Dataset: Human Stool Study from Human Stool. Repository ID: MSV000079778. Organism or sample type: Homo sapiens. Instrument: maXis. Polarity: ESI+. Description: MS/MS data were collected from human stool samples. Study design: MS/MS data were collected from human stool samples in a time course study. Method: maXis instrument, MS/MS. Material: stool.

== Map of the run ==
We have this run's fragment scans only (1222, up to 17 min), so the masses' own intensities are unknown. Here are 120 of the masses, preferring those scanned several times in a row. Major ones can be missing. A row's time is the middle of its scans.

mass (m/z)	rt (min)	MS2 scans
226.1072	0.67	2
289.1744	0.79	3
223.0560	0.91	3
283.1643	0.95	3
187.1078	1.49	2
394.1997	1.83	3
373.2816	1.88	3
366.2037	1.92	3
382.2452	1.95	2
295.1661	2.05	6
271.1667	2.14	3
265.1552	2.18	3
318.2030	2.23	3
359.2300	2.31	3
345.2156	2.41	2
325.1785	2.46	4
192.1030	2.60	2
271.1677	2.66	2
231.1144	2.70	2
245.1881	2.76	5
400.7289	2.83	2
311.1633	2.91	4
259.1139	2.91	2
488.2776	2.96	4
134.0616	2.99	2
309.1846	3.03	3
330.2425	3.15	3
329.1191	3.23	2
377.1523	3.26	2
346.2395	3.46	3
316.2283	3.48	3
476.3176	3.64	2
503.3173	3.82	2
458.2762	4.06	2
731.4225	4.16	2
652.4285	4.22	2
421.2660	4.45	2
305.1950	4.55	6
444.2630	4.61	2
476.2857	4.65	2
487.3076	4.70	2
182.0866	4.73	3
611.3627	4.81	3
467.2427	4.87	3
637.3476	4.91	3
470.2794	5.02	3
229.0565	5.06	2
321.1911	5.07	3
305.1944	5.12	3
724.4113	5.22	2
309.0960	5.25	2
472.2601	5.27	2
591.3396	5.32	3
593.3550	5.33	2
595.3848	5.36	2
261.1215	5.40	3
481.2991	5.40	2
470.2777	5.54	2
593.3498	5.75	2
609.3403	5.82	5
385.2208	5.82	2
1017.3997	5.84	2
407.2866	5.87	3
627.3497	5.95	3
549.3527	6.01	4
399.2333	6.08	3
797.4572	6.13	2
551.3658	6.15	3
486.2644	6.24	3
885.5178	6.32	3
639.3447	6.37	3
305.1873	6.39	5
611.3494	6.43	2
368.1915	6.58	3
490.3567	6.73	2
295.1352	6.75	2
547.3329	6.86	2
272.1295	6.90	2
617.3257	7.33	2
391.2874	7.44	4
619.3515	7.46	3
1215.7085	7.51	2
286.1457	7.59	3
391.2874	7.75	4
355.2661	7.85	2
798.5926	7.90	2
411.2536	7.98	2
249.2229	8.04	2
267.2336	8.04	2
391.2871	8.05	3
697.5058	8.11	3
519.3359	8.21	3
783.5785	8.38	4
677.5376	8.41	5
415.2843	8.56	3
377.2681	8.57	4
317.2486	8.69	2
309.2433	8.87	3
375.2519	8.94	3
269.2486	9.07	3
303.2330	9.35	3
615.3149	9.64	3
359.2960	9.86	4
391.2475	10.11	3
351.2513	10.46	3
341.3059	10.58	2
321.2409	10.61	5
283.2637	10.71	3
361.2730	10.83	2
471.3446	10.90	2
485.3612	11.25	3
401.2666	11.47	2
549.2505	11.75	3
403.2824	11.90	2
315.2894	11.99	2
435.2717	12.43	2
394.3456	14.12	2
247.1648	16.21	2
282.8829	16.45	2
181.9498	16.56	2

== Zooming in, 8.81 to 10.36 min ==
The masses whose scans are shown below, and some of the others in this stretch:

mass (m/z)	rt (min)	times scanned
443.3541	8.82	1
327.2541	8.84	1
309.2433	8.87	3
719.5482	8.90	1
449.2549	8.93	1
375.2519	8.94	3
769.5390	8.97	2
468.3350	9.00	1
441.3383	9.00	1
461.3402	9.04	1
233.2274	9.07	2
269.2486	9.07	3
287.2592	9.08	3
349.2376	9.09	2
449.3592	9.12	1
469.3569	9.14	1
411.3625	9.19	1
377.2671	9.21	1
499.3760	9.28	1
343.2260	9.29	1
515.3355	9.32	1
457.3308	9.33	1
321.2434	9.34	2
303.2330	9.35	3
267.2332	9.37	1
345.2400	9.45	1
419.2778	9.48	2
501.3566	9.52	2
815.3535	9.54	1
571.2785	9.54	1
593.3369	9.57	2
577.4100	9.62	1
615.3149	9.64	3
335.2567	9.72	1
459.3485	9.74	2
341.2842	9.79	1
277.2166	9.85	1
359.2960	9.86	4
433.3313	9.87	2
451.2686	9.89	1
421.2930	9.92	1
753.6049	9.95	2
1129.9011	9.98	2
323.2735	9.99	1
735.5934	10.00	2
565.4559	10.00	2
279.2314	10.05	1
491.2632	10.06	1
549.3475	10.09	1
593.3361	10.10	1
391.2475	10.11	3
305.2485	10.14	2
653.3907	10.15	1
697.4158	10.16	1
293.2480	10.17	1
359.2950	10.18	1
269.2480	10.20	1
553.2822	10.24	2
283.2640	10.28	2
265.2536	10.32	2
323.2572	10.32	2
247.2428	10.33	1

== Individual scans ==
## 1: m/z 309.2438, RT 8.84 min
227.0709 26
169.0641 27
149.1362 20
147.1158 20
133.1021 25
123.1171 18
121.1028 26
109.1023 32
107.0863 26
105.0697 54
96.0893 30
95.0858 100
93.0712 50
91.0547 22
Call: Ion formula C19H33O3+; adduct and structure open.
Peaks:
- 91.0547 C7H7+
- 95.0858 C7H11+
- 105.0697 C8H9+
- 107.0863 C8H11+
- 109.1023 C8H13+
- 123.1171 C9H15+
- 133.1021 C10H13+
- 147.1158 C11H15+

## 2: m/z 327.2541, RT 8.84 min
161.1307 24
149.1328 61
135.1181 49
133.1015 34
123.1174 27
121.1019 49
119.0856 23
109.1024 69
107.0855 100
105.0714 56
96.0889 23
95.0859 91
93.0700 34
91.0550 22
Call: Ion C19H35O4+, likely [M+H]+ of C19H34O4; structure open.
Peaks:
- 91.0550 C7H7+
- 93.0700 C7H9+
- 95.0859 C7H11+
- 107.0855 C8H11+
- 109.1024 C8H13+
- 119.0856 C9H11+
- 121.1019 C9H13+
- 123.1174 C9H15+
- 133.1015 C10H13+
- 135.1181 C10H15+
- 149.1328 C11H17+

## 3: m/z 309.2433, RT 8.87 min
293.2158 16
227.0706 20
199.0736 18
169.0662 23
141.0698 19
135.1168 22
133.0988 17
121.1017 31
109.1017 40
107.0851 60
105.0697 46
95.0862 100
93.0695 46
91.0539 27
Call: Elutes with scan 2, and the two masses fit one molecule, C19H34O4, as [M+H]+ there and [M+H-H2O]+ here. So this ion is probably C19H33O3+.
Peaks:
- 91.0539 C7H7+
- 93.0695 C7H9+
- 95.0862 C7H11+
- 105.0697 C8H9+
- 107.0851 C8H11+
- 109.1017 C8H13+
- 121.1017 C9H13+
- 135.1168 C10H15+
- 141.0698 C11H9+

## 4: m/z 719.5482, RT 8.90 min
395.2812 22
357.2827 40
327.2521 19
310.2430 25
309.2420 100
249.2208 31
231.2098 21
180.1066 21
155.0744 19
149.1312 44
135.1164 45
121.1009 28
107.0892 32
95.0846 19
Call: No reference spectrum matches. No confident formula. Small ions: 135.1164 C10H15+, 121.1009 C9H13+.

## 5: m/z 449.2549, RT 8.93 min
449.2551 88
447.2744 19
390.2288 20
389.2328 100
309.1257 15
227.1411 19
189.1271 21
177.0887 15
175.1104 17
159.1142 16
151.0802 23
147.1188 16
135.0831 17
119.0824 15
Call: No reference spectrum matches. No confident formula. Losses from the precursor: C2H4O2 to 389.2328.

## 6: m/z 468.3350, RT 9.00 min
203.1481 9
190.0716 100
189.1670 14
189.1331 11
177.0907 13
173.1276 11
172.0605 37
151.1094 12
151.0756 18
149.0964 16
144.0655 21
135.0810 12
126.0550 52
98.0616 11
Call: Best ion formula, uncertain: C26H46NO6+.
Peaks:
- 126.0550 C6H8NO2+
- 135.0810 C9H11O+
- 144.0655 C6H10NO3+
- 149.0964 C10H13O+
- 151.0756 C9H11O2+
- 172.0605 C7H10NO4+
- 177.0907 C11H13O2+
- 190.0716 C7H12NO5+

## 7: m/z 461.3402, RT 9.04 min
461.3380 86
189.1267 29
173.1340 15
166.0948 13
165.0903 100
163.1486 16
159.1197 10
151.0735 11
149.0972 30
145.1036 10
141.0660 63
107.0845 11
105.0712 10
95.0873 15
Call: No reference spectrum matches. No confident formula. Small ions: 163.1486 C12H19+, 149.0972 C10H13O+, 105.0712 C8H9+.

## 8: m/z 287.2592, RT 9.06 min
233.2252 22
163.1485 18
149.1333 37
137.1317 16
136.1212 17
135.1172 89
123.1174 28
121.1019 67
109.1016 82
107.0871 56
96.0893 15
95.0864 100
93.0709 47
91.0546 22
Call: Ion C17H35O3+, likely [M+H]+ of C17H34O3; structure open.
Peaks:
- 91.0546 C7H7+
- 93.0709 C7H9+
- 95.0864 C7H11+
- 109.1016 C8H13+
- 121.1019 C9H13+
- 123.1174 C9H15+
- 135.1172 C10H15+
- 137.1317 C10H17+
- 149.1333 C11H17+
- 233.2252 C17H29+ (3 H2O lost)

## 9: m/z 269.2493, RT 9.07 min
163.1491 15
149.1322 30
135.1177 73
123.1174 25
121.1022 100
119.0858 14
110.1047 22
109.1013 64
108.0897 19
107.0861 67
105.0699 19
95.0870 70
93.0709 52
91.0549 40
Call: Comes out with scan 8, and the two masses fit one molecule, C17H34O3, as [M+H]+ there and [M+H-H2O]+ here. The ion is then C17H33O2+.
Peaks:
- 91.0549 C7H7+
- 93.0709 C7H9+
- 105.0699 C8H9+
- 107.0861 C8H11+
- 109.1013 C8H13+
- 119.0858 C9H11+
- 121.1022 C9H13+
- 123.1174 C9H15+
- 135.1177 C10H15+

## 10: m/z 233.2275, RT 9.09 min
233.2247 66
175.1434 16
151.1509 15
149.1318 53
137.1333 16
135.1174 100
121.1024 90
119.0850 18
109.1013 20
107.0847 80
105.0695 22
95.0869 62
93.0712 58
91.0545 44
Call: Ion formula C17H29+; adduct and structure open.
Peaks:
- 91.0545 C7H7+
- 105.0695 C8H9+
- 107.0847 C8H11+
- 109.1013 C8H13+
- 119.0850 C9H11+
- 121.1024 C9H13+
- 135.1174 C10H15+ (C7H14 lost)
- 137.1333 C10H17+ (C7H12 lost)
- 149.1318 C11H17+ (C6H12 lost)
- 233.2247 precursor

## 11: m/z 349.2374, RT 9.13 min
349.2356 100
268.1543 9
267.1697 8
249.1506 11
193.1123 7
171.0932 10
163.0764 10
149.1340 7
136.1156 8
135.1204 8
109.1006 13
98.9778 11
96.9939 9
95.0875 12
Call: Best ion formula, uncertain: C21H33O4+.

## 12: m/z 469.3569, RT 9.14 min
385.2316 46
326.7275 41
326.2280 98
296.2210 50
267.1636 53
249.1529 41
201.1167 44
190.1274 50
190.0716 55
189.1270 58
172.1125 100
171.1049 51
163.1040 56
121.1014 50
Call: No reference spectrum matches. No confident formula. Small ions: 172.1125 C12H14N+, 121.1014 C9H13+.

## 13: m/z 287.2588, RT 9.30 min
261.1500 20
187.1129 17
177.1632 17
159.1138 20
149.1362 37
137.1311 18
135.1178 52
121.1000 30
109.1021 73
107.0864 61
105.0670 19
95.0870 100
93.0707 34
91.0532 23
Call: Best ion formula, uncertain: C17H35O3+. Some main peaks are unassigned, so the spectrum may be mixed.

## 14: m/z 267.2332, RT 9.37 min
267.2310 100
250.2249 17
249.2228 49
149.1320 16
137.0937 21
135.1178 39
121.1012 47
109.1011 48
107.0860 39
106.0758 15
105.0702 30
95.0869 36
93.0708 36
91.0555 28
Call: Ion formula C17H31O2+; adduct and structure open.

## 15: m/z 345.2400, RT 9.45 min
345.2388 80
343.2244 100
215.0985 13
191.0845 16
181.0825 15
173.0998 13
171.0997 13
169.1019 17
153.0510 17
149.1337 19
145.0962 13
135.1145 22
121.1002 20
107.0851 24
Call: Best ion formula, uncertain: C20H34NaO3+. Another ion of the same compound would help confirm this.

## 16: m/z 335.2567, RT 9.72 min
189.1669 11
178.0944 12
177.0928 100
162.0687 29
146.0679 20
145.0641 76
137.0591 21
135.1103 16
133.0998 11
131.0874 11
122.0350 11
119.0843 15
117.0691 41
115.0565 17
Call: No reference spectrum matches. No confident formula.

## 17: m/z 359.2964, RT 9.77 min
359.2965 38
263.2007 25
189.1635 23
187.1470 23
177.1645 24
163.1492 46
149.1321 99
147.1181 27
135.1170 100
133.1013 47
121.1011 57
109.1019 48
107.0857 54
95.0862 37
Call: Level 2: Lithocholic acid | C24H40O3 | [M+H-H2O]+ | CC(CCC(=O)O)C1CCC2C3CCC4CC(O)CCC4(C)C3CCC12C Isomers are not excluded. Compound class: Lipids and lipid-like molecules > Steroids and steroid derivatives.
Peaks:
- 95.0862 C7H11+
- 107.0857 C8H11+
- 109.1019 C8H13+
- 121.1011 C9H13+
- 133.1013 C10H13+
- 135.1170 C10H15+
- 147.1181 C11H15+
- 149.1321 C11H17+
- 163.1492 C12H19+
- 177.1645 C13H21+
- 187.1470 C14H19+
- 189.1635 C14H21+
- 263.2007 C17H27O2+ (C7H12 lost)
- 359.2965 precursor

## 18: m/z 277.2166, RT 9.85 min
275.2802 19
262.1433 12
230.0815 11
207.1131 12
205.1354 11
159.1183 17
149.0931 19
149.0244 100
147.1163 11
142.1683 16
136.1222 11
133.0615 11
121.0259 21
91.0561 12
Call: Best ion formula, uncertain: C18H29O2+. Some main peaks are unassigned, so the spectrum may be mixed.

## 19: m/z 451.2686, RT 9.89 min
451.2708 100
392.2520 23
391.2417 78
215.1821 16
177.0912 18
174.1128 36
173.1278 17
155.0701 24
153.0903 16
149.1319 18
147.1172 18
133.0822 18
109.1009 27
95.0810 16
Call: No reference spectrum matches. No confident formula. Small ions: 147.1172 C11H15+, 109.1009 C8H13+.

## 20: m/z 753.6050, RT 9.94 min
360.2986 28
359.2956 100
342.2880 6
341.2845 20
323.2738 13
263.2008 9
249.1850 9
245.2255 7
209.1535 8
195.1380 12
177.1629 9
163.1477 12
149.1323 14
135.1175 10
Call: Ion formula C48H81O6+; adduct and structure open. Likely class: Steroids and steroid derivatives.
Peaks:
- 135.1175 C10H15+
- 149.1323 C11H17+
- 163.1477 C12H19+
- 177.1629 C13H21+
- 195.1380 C12H19O2+
- 209.1535 C13H21O2+
- 245.2255 C18H29+
- 249.1850 C16H25O2+
- 263.2008 C17H27O2+
- 323.2738 C24H35+
- 341.2845 C24H37O+
- 359.2956 C24H39O2+

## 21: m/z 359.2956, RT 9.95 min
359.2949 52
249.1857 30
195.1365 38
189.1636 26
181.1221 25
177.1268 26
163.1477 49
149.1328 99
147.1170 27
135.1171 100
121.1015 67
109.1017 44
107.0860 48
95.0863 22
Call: Ion formula C24H39O2+; adduct and structure open. Likely class: Steroids and steroid derivatives.
Peaks:
- 95.0863 C7H11+
- 107.0860 C8H11+
- 109.1017 C8H13+
- 121.1015 C9H13+
- 135.1171 C10H15+
- 147.1170 C11H15+
- 149.1328 C11H17+
- 163.1477 C12H19+
- 177.1268 C12H17O+
- 181.1221 C11H17O2+
- 189.1636 C14H21+
- 249.1857 C16H25O2+
- 359.2949 precursor

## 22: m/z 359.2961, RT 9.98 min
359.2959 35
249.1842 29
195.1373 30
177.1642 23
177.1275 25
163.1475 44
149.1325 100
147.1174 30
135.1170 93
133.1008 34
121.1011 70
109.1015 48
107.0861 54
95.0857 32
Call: Ion formula C24H39O2+; adduct and structure open. Likely class: Steroids and steroid derivatives. May be an in-source fragment.
Peaks:
- 95.0857 C7H11+
- 107.0861 C8H11+
- 109.1015 C8H13+
- 121.1011 C9H13+
- 133.1008 C10H13+
- 135.1170 C10H15+
- 147.1174 C11H15+
- 149.1325 C11H17+
- 163.1475 C12H19+
- 177.1275 C12H17O+
- 177.1642 C13H21+
- 195.1373 C12H19O2+
- 249.1842 C16H25O2+
- 359.2959 precursor

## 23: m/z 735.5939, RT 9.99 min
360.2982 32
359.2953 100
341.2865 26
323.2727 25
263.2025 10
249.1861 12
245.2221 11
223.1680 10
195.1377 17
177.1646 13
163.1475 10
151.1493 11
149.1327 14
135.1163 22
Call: Tentatively CC(CCC(=O)OC1CCC2(C)C(CCC3C2CCC2(C)C(C(C)CCC(=O)O)CCC32)C1)C1CCC2C3CCC4CC(O)CCC4(C)C3CCC12C or a related isomer (C48H78O5, [M+H]+).
Possible structures for C48H78O5 [M+H]+ (probability):
- CC(CCC(=O)OC1CCC2(C)C(CCC3C2CCC2(C)C(C(C)CCC(=O)O)CCC32)C1)C1CCC2C3CCC4CC(O)CCC4(C)C3CCC12C (0.25)
- CC(CCC(=O)OC(=O)CCC(C)C1CCC2C3CCC4CC(O)CCC4(C)C3CCC12C)C1CCC2C3CCC4CC(O)CCC4(C)C3CCC12C (0.04)
- not listed (0.71)
Peaks:
- 135.1163 C10H15+
- 149.1327 C11H17+
- 151.1493 C11H19+
- 163.1475 C12H19+
- 177.1646 C13H21+
- 195.1377 C12H19O2+
- 223.1680 C14H23O2+
- 249.1861 C16H25O2+
- 263.2025 C17H27O2+
- 323.2727 C24H35+
- 341.2865 C24H37O+
- 359.2953 C24H39O2+

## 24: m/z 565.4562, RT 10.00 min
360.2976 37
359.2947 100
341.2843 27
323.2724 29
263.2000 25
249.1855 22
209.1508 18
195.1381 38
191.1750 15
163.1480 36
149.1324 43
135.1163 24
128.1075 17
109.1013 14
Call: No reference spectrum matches. No confident formula. Small ions: 163.1480 C12H19+, 149.1324 C11H17+, 109.1013 C8H13+.

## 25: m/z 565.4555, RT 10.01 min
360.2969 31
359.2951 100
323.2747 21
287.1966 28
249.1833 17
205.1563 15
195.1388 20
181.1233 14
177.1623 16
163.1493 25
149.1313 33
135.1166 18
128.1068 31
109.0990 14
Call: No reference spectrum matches. No confident formula. Small ions: 163.1493 C12H19+, 135.1166 C10H15+.

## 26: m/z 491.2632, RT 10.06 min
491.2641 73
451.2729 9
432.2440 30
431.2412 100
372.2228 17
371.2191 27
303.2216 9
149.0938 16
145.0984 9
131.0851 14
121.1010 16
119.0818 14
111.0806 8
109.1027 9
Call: Best ion formula, uncertain: C25H40NaO8+.
Peaks:
- 111.0806 C7H11O+
- 121.1010 C9H13+
- 131.0851 C10H11+
- 149.0938 C8H14NaO+
- 371.2191 C21H32NaO4+
- 431.2412 C23H36NaO6+ (C2H4O2 lost)
- 491.2641 precursor

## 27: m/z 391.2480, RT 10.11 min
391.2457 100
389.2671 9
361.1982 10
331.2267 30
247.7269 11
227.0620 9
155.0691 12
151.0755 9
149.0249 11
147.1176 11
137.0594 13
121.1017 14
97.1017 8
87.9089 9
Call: Best ion formula, uncertain: C23H35O5+.

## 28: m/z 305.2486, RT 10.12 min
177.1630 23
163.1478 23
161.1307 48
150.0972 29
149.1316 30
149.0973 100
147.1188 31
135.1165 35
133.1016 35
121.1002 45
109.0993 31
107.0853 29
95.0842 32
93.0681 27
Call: Ion formula C20H33O2+; adduct and structure open.

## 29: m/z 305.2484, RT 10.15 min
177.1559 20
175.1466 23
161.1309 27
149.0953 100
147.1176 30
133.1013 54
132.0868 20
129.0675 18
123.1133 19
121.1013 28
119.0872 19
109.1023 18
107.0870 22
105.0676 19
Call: Ion formula C20H33O2+; adduct and structure open. Some main peaks are unassigned, so the spectrum may be mixed.

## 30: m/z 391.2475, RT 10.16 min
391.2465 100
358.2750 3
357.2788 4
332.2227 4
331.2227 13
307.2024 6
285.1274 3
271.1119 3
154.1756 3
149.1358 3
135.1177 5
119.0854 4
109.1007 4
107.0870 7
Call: Best ion formula, uncertain: C21H36NaO5+. A better scan would help confirm this.

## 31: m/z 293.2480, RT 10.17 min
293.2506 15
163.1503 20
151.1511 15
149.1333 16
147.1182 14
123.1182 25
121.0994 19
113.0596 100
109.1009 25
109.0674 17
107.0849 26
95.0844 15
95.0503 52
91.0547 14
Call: Best ion formula, uncertain: C19H33O2+.
Peaks:
- 91.0547 C7H7+
- 95.0503 C6H7O+
- 95.0844 C7H11+
- 107.0849 C8H11+
- 109.1009 C8H13+
- 113.0596 C6H9O2+
- 149.1333 C11H17+
- 293.2506 precursor

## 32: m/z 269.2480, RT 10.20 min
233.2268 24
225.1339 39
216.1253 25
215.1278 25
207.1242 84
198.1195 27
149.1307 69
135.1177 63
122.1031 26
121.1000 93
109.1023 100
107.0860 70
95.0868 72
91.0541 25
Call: Ion formula C17H33O2+; adduct and structure open. Some main peaks are unassigned, so the spectrum may be mixed.

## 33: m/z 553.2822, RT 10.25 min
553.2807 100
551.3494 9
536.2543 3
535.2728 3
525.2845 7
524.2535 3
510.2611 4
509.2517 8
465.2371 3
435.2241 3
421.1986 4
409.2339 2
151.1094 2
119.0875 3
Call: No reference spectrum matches. No confident formula. Losses from the precursor: NH3 to 536.2543, H2O to 535.2728, CO to 525.2845.

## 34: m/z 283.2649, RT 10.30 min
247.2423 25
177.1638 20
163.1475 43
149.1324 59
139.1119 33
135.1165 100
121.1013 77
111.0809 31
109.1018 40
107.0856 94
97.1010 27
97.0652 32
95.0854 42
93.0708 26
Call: Ion formula C18H35O2+; adduct and structure open. Likely class: Fatty Acyls.
Peaks:
- 93.0708 C7H9+
- 95.0854 C7H11+
- 97.0652 C6H9O+
- 97.1010 C7H13+
- 107.0856 C8H11+
- 109.1018 C8H13+
- 111.0809 C7H11O+
- 121.1013 C9H13+
- 135.1165 C10H15+
- 139.1119 C9H15O+
- 149.1324 C11H17+
- 247.2423 C18H31+ (2 H2O lost)

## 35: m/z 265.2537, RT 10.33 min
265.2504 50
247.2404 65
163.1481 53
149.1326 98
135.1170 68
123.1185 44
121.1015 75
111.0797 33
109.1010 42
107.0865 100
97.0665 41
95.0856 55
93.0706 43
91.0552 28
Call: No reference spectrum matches. Formula candidates: C18H33O+ 0.96. Assuming C18H33O+: assigned ions: 247.2404 C18H31+, 163.1481 C12H19+, 149.1326 C11H17+, 135.1170 C10H15+, 121.1015 C9H13+, 111.0797 C7H11O+, 109.1010 C8H13+, 107.0865 C8H11+, 95.0856 C7H11+, 93.0706 C7H9+, 91.0552 C7H7+.

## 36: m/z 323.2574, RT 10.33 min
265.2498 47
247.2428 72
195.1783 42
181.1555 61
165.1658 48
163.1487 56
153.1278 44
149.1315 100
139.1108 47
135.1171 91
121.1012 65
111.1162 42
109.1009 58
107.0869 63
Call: Best ion formula, uncertain: C18H36NaO3+.
Possible structures for C18H36O3 [M+Na]+ (probability):
- 18-hydroxyoctadecanoic acid, O=C(O)CCCCCCCCCCCCCCCCCO (0.24)
- 10(S)-Hydroxyoctadecanoic acid, CCCCCCCCC(O)CCCCCCCCC(=O)O (0.11)
- 9-hydroxy-octadecanoate, CCCCCCCCCC(O)CCCCCCCC(=O)O (0.04)
- 11-Hydroxystearic acid, CCCCCCCC(O)CCCCCCCCCC(=O)O (0.04)
- not listed (0.57)
Peaks:
- 109.1009 C8H13+
- 111.1162 C8H15+
- 121.1012 C9H13+
- 135.1171 C10H15+
- 139.1108 C9H15O+
- 149.1315 C11H17+
- 153.1278 C10H17O+
- 163.1487 C12H19+
- 181.1555 C10H22NaO+
- 247.2428 C18H31+
- 265.2498 C16H34NaO+ (C2H2O2 lost)

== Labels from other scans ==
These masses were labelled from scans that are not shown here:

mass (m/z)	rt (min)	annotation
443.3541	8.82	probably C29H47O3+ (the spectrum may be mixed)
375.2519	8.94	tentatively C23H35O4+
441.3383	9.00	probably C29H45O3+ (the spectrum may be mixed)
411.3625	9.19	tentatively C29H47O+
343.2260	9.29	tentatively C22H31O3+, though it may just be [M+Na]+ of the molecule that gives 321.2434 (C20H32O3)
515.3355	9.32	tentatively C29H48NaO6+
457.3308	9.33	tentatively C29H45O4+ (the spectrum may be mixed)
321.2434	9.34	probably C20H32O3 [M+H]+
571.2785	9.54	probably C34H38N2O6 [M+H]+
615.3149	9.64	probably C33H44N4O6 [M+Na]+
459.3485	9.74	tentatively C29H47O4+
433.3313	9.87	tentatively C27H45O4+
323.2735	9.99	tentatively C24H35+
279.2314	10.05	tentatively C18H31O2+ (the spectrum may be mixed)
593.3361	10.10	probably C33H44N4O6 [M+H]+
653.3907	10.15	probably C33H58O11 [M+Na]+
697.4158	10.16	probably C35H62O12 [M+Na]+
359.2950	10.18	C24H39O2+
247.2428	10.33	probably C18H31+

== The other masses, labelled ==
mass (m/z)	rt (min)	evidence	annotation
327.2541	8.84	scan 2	probably C19H34O4 [M+H]+
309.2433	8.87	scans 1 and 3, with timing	probably [M+H-H2O]+ of the molecule that gives 327.2541 (C19H34O4)
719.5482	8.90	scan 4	unknown
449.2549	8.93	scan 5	unknown
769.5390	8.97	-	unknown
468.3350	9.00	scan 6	tentatively C26H46NO6+
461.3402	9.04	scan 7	unknown
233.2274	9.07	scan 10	C17H29+
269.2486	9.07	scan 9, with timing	probably [M+H-H2O]+ of the molecule that gives 287.2592 (C17H34O3)
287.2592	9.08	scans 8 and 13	probably C17H34O3 [M+H]+
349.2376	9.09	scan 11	tentatively C21H33O4+
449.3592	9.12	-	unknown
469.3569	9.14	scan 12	unknown
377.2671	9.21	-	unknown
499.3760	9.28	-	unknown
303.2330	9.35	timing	probably [M+H-H2O]+ of the molecule that gives 321.2434 (C20H32O3)
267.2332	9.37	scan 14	probably C17H31O2+
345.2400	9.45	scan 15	tentatively C20H34NaO3+
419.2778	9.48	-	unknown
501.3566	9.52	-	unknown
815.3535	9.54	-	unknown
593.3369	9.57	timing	probably [M+H]+ of the molecule that gives 615.3149 (C33H44N4O6)
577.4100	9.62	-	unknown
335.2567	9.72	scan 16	unknown
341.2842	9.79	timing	probably [M+H-2H2O]+ of the molecule that gives 359.2960 (putatively Lithocholic acid)
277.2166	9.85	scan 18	tentatively C18H29O2+ (the spectrum may be mixed)
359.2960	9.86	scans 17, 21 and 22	putatively Lithocholic acid, C24H40O3 [M+H-H2O]+
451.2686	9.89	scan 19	unknown
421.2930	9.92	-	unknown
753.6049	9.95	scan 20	C48H81O6+
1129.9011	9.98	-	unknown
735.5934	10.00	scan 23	tentatively CC(CCC(=O)OC1CCC2(C)C(CCC3C2CCC2(C)C(C(C)CCC(=O)O)CCC32)C1)C1CCC2C3CCC4CC(O)CCC4(C)C3CCC12C or an isomer, C48H78O5 [M+H]+
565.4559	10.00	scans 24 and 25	unknown
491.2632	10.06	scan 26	tentatively C25H40NaO8+
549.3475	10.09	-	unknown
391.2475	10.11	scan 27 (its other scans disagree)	tentatively C23H35O5+
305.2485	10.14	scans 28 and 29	probably C20H33O2+
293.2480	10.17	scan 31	tentatively C19H33O2+
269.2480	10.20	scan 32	probably C17H33O2+ (the spectrum may be mixed)
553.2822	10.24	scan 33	unknown
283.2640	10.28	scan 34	C18H35O2+
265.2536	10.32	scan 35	unknown
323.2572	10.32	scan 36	tentatively C18H36NaO3+

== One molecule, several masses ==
- At 8.84 min, 2 masses probably come from one molecule, C19H34O4: 327.2541 [M+H]+ and 309.2433 [M+H-H2O]+.
- At 9.08 min, 2 masses probably come from one molecule, C17H34O3: 287.2592 [M+H]+ and 269.2486 [M+H-H2O]+.
- At 9.34 min, 2 masses probably come from one molecule, C20H32O3: 321.2434 [M+H]+ and 303.2330 [M+H-H2O]+.
- At 9.64 min, 2 masses probably come from one molecule, C33H44N4O6: 615.3149 [M+Na]+ and 593.3369 [M+H]+.
- At 9.86 min, 2 masses probably come from one molecule, putatively Lithocholic acid (C24H40O3): 359.2960 [M+H-H2O]+ and 341.2842 [M+H-2H2O]+.